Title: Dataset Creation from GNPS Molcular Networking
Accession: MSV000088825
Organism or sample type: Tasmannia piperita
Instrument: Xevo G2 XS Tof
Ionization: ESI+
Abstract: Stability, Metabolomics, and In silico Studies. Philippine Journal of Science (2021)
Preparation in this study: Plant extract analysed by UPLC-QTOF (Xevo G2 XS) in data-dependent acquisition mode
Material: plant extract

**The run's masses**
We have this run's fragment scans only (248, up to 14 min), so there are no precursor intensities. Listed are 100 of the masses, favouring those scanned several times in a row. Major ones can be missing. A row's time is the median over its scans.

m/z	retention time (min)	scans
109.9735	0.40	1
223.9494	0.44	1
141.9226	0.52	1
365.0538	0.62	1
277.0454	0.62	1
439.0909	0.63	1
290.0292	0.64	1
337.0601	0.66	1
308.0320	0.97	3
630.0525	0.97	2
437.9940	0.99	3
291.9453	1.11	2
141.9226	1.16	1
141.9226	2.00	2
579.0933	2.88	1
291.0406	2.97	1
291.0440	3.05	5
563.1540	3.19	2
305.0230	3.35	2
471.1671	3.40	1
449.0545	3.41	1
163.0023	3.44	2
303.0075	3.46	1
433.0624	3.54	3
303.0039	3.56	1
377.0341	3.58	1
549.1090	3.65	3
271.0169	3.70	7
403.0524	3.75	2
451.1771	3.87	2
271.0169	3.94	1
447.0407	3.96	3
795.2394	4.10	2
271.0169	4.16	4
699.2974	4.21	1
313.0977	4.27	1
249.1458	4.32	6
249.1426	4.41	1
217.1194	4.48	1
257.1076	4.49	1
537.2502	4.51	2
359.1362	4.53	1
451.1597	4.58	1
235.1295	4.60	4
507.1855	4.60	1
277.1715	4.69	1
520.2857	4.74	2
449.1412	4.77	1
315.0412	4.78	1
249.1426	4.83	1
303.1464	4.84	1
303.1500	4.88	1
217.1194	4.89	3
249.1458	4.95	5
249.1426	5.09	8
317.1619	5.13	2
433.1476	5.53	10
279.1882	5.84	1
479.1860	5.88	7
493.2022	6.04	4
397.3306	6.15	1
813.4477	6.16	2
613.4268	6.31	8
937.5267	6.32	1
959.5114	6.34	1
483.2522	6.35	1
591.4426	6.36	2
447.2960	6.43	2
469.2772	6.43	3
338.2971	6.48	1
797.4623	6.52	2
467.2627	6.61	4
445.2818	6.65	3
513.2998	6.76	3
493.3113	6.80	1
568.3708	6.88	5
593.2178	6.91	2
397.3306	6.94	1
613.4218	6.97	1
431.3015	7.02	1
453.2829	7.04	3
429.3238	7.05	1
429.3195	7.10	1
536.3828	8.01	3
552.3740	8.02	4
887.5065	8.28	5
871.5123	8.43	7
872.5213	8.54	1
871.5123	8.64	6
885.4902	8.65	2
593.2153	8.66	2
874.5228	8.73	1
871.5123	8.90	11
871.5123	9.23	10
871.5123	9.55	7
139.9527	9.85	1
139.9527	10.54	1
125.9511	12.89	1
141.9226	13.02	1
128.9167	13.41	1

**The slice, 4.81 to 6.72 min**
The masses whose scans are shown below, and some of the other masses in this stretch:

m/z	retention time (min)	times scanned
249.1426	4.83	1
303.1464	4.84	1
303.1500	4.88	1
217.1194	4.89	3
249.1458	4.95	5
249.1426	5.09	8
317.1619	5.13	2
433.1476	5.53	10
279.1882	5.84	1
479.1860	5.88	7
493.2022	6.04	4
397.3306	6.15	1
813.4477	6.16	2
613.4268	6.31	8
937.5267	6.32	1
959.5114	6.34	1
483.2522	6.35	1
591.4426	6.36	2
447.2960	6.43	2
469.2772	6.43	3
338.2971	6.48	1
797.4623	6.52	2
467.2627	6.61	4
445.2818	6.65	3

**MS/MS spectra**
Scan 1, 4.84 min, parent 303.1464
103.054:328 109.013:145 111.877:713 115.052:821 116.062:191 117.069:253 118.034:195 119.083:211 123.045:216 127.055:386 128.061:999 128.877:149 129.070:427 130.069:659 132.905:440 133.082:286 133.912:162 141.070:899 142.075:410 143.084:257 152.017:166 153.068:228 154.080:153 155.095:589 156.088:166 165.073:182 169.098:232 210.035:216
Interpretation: Small ions: 141.070 C11H9+, 127.055 C10H7+, 123.045 C7H7O2+. Formula: undetermined. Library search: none.

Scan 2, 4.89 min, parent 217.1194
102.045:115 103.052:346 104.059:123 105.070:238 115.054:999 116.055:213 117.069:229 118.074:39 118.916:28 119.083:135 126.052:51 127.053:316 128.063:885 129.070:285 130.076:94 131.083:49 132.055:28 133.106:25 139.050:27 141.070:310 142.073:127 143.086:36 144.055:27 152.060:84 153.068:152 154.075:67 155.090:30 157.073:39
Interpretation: Best ion formula, uncertain: C12H18NaO2+. (p = 0.53).
Peaks:
- m/z 105.070 C8H9+
- m/z 115.054 C9H7+
- m/z 117.069 C9H9+

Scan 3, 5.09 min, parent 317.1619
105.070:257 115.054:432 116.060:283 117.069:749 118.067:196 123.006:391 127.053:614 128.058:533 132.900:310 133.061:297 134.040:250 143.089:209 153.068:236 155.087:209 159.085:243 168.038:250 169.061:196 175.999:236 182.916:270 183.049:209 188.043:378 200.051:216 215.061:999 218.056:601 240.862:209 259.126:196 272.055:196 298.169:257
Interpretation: Small ions: 115.054 C9H7+, 105.070 C8H9+. Formula: undetermined. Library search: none.

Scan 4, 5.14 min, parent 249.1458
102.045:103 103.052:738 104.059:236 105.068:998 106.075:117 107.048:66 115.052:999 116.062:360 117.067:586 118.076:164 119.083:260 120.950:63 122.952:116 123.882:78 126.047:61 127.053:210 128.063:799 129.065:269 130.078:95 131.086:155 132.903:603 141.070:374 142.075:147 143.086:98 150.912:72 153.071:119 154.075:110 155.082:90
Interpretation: Best ion formula, uncertain: C15H21O3+. This spectrum alone may not be enough to confirm it. Some main peaks are unassigned, so the spectrum may be mixed.

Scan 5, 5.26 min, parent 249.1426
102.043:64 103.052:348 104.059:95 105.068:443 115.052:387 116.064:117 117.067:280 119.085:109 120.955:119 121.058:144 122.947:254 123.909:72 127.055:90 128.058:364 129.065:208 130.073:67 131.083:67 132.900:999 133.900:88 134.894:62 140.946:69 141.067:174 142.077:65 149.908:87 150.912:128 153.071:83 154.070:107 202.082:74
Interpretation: Small ions: 119.085 C9H11+. Formula: undetermined. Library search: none.

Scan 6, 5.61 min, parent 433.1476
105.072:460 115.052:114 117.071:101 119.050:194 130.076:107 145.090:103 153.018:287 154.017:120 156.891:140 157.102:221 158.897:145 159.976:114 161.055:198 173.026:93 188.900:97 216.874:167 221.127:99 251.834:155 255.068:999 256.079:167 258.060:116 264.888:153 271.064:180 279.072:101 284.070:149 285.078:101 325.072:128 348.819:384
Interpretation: Best ion formula, uncertain: C22H25O9+. A better scan would help confirm this. Some main peaks are unassigned, so the spectrum may be mixed.

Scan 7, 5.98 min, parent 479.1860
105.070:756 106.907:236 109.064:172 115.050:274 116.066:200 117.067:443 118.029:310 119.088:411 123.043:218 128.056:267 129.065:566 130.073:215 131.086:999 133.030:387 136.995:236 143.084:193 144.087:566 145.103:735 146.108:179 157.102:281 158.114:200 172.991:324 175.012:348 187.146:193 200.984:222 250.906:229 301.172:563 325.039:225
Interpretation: Small ions: 157.102 C12H13+, 131.086 C10H11+, 105.070 C8H9+. Formula: undetermined. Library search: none.

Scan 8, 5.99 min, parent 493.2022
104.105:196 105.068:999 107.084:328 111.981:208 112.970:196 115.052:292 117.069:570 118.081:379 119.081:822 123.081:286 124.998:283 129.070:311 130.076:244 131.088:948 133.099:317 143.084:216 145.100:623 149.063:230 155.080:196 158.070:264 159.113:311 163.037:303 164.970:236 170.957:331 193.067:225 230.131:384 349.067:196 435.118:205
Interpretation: Best ion formula, uncertain: C23H34NaO10+. (p = 0.71).
Peaks:
- m/z 117.069 C9H9+
- m/z 123.081 C8H11O+
- m/z 145.100 C11H13+
- m/z 163.037 C7H8NaO3+

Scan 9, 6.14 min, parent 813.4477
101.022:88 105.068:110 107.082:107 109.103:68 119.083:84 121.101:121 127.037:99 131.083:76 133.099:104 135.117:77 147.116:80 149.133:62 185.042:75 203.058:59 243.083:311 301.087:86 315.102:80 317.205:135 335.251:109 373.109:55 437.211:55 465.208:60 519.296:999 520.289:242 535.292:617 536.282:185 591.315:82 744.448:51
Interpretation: Small ions: 149.133 C11H17+, 135.117 C10H15+, 121.101 C9H13+. Formula: undetermined. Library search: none.

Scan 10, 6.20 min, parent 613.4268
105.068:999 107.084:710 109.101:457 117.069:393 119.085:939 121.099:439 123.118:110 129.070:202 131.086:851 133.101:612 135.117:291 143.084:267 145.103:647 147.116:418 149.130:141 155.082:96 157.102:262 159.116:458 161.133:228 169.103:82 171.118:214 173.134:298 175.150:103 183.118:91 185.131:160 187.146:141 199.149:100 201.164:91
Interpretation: Best ion formula, uncertain: C41H57O4+. A better scan would help confirm this. (p = 0.70).
Peaks:
- m/z 107.084 C8H11+
- m/z 109.101 C8H13+
- m/z 117.069 C9H9+
- m/z 119.085 C9H11+
- m/z 123.118 C9H15+
- m/z 131.086 C10H11+
- m/z 133.101 C10H13+
- m/z 135.117 C10H15+
- m/z 147.116 C11H15+
- m/z 157.102 C12H13+
- m/z 159.116 C12H15+
- m/z 161.133 C12H17+
- m/z 171.118 C13H15+
- m/z 173.134 C13H17+
- m/z 183.118 C14H15+
- m/z 185.131 C14H17+
- m/z 199.149 C15H19+
- m/z 201.164 C15H21+

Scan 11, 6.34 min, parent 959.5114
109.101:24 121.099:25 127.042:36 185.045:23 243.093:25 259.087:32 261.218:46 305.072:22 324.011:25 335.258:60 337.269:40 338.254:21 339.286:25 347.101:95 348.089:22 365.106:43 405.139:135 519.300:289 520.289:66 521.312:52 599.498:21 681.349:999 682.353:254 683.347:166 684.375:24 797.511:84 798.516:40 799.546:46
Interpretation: Tentatively 3-Glu(1-2)Glu-28-Glu Hederagenin (NMR), CC1(C)CCC2(C(=O)OC3OC(CO)C(O)C(O)C3O)CCC3(C)C(=CCC4C5(C)CCC(OC6OC(CO)C(O)C(O)C6OC6OC(CO)C(O)C(O)C6O)C(C)(CO)C5CCC43C)C2C1 or a related isomer (C48H78O19, [M+H]+). This spectrum alone may not be enough to confirm it. (p = 0.51).
Peaks:
- m/z 335.258 C21H35O3+
- m/z 365.106 C14H21O11+
- m/z 405.139 C17H25O11+
- m/z 683.347 C31H55O16+
- m/z 797.511 C43H73O13+

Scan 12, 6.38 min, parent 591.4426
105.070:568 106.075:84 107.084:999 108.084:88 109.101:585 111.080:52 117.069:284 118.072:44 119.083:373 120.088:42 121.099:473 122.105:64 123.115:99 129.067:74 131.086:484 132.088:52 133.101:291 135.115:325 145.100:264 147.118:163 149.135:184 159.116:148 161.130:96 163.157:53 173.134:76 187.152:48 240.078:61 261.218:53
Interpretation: Small ions: 173.134 C13H17+, 133.101 C10H13+, 131.086 C10H11+, 105.070 C8H9+. Formula: undetermined. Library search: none.

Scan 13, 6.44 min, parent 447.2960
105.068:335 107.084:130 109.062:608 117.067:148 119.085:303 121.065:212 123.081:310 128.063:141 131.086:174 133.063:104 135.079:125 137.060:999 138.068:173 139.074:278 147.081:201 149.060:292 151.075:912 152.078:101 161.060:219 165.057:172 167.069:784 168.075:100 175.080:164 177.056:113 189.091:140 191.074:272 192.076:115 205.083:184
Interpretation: Small ions: 131.086 C10H11+, 123.081 C8H11O+, 119.085 C9H11+. Formula: undetermined. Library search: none.

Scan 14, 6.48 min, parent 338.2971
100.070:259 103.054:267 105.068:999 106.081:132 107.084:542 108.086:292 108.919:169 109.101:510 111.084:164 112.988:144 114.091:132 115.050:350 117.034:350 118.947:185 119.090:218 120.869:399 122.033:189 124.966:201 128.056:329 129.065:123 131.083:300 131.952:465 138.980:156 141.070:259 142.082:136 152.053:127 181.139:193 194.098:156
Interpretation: Formula: undetermined. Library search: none.

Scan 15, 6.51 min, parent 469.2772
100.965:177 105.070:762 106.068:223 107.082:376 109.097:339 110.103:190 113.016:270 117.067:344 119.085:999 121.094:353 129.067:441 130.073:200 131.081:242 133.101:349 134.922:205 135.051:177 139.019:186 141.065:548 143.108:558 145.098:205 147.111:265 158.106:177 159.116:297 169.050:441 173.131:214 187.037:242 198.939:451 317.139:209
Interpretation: Small ions: 133.101 C10H13+, 119.085 C9H11+, 105.070 C8H9+. Formula: undetermined. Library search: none.

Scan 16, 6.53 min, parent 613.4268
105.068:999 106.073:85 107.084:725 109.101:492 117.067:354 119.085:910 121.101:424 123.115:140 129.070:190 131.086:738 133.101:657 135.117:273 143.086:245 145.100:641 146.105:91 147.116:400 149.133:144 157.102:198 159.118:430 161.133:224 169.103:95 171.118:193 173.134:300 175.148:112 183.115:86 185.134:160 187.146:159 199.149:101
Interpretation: Small ions: 173.134 C13H17+, 171.118 C13H15+, 161.133 C12H17+, 157.102 C12H13+, 149.133 C11H17+, 143.086 C11H11+, 135.117 C10H15+, 133.101 C10H13+, 131.086 C10H11+, 121.101 C9H13+, 119.085 C9H11+. Candidate ion formulas, none certain: C32H62NaO9+, score 0.09. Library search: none.

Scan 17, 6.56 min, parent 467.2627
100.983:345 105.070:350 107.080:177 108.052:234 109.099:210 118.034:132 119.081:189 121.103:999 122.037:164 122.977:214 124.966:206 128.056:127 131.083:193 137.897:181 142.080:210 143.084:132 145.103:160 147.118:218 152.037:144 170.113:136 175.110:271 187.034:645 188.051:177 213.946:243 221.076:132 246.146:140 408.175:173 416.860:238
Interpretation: Small ions: 119.081 C4H11N2O2+, 107.080 C3H11N2O2+, 105.070 C8H9+. Formula: undetermined. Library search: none.

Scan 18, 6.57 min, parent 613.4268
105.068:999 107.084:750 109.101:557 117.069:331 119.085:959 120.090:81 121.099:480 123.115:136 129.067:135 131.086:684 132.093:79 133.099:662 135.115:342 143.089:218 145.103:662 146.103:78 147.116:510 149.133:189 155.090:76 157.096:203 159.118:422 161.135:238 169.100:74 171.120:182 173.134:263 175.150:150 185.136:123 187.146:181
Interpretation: Small ions: 173.134 C13H17+, 149.133 C11H17+, 131.086 C10H11+, 119.085 C9H11+. Formula: undetermined. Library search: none.

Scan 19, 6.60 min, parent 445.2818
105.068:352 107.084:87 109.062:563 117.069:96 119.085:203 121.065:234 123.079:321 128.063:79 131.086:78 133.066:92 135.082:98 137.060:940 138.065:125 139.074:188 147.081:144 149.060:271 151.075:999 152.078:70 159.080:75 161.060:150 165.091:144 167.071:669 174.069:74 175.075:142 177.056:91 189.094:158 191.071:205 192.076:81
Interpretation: Small ions: 135.082 C9H11O+, 131.086 C10H11+, 119.085 C9H11+. Formula: undetermined. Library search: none.

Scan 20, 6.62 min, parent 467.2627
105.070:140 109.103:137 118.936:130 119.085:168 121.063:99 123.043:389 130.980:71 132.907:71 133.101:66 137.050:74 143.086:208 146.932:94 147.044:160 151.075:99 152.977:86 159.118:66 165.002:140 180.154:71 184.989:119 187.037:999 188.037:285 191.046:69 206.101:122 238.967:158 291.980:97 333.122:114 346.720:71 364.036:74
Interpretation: Best ion formula, uncertain: C25H39O8+.

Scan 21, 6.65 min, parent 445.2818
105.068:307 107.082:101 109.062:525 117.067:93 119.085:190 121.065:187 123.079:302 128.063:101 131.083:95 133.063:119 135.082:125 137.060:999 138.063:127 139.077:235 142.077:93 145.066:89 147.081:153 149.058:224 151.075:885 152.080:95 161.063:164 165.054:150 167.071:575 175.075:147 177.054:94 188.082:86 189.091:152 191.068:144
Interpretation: Small ions: 135.082 C9H11O+, 119.085 C9H11+. Formula: undetermined. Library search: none.

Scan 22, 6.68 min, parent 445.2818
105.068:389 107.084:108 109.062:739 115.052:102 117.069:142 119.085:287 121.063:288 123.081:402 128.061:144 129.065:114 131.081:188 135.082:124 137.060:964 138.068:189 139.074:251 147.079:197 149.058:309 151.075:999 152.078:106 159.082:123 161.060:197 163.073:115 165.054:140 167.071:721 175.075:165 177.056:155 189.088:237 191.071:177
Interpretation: Small ions: 135.082 C9H11O+, 123.081 C8H11O+, 119.085 C9H11+. Formula: undetermined. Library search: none.

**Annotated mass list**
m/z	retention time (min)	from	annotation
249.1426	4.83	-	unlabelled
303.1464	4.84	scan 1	unlabelled
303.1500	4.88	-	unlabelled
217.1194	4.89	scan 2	tentatively C12H18NaO2+
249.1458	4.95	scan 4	tentatively C15H21O3+ (the spectrum may be mixed)
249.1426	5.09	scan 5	unlabelled
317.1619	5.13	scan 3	unlabelled
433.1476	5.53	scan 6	tentatively C22H25O9+ (the spectrum may be mixed)
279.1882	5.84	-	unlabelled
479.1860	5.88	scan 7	unlabelled
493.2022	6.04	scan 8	tentatively C23H34NaO10+
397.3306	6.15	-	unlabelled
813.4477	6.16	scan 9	unlabelled
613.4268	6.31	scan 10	tentatively C41H57O4+
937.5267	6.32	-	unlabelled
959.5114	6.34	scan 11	tentatively 3-Glu(1-2)Glu-28-Glu Hederagenin (NMR) or an isomer, C48H78O19 [M+H]+
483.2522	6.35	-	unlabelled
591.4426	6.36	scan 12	unlabelled
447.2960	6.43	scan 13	unlabelled
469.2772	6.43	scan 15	unlabelled
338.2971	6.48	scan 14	unlabelled
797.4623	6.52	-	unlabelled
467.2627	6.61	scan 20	tentatively C25H39O8+
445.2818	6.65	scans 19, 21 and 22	unlabelled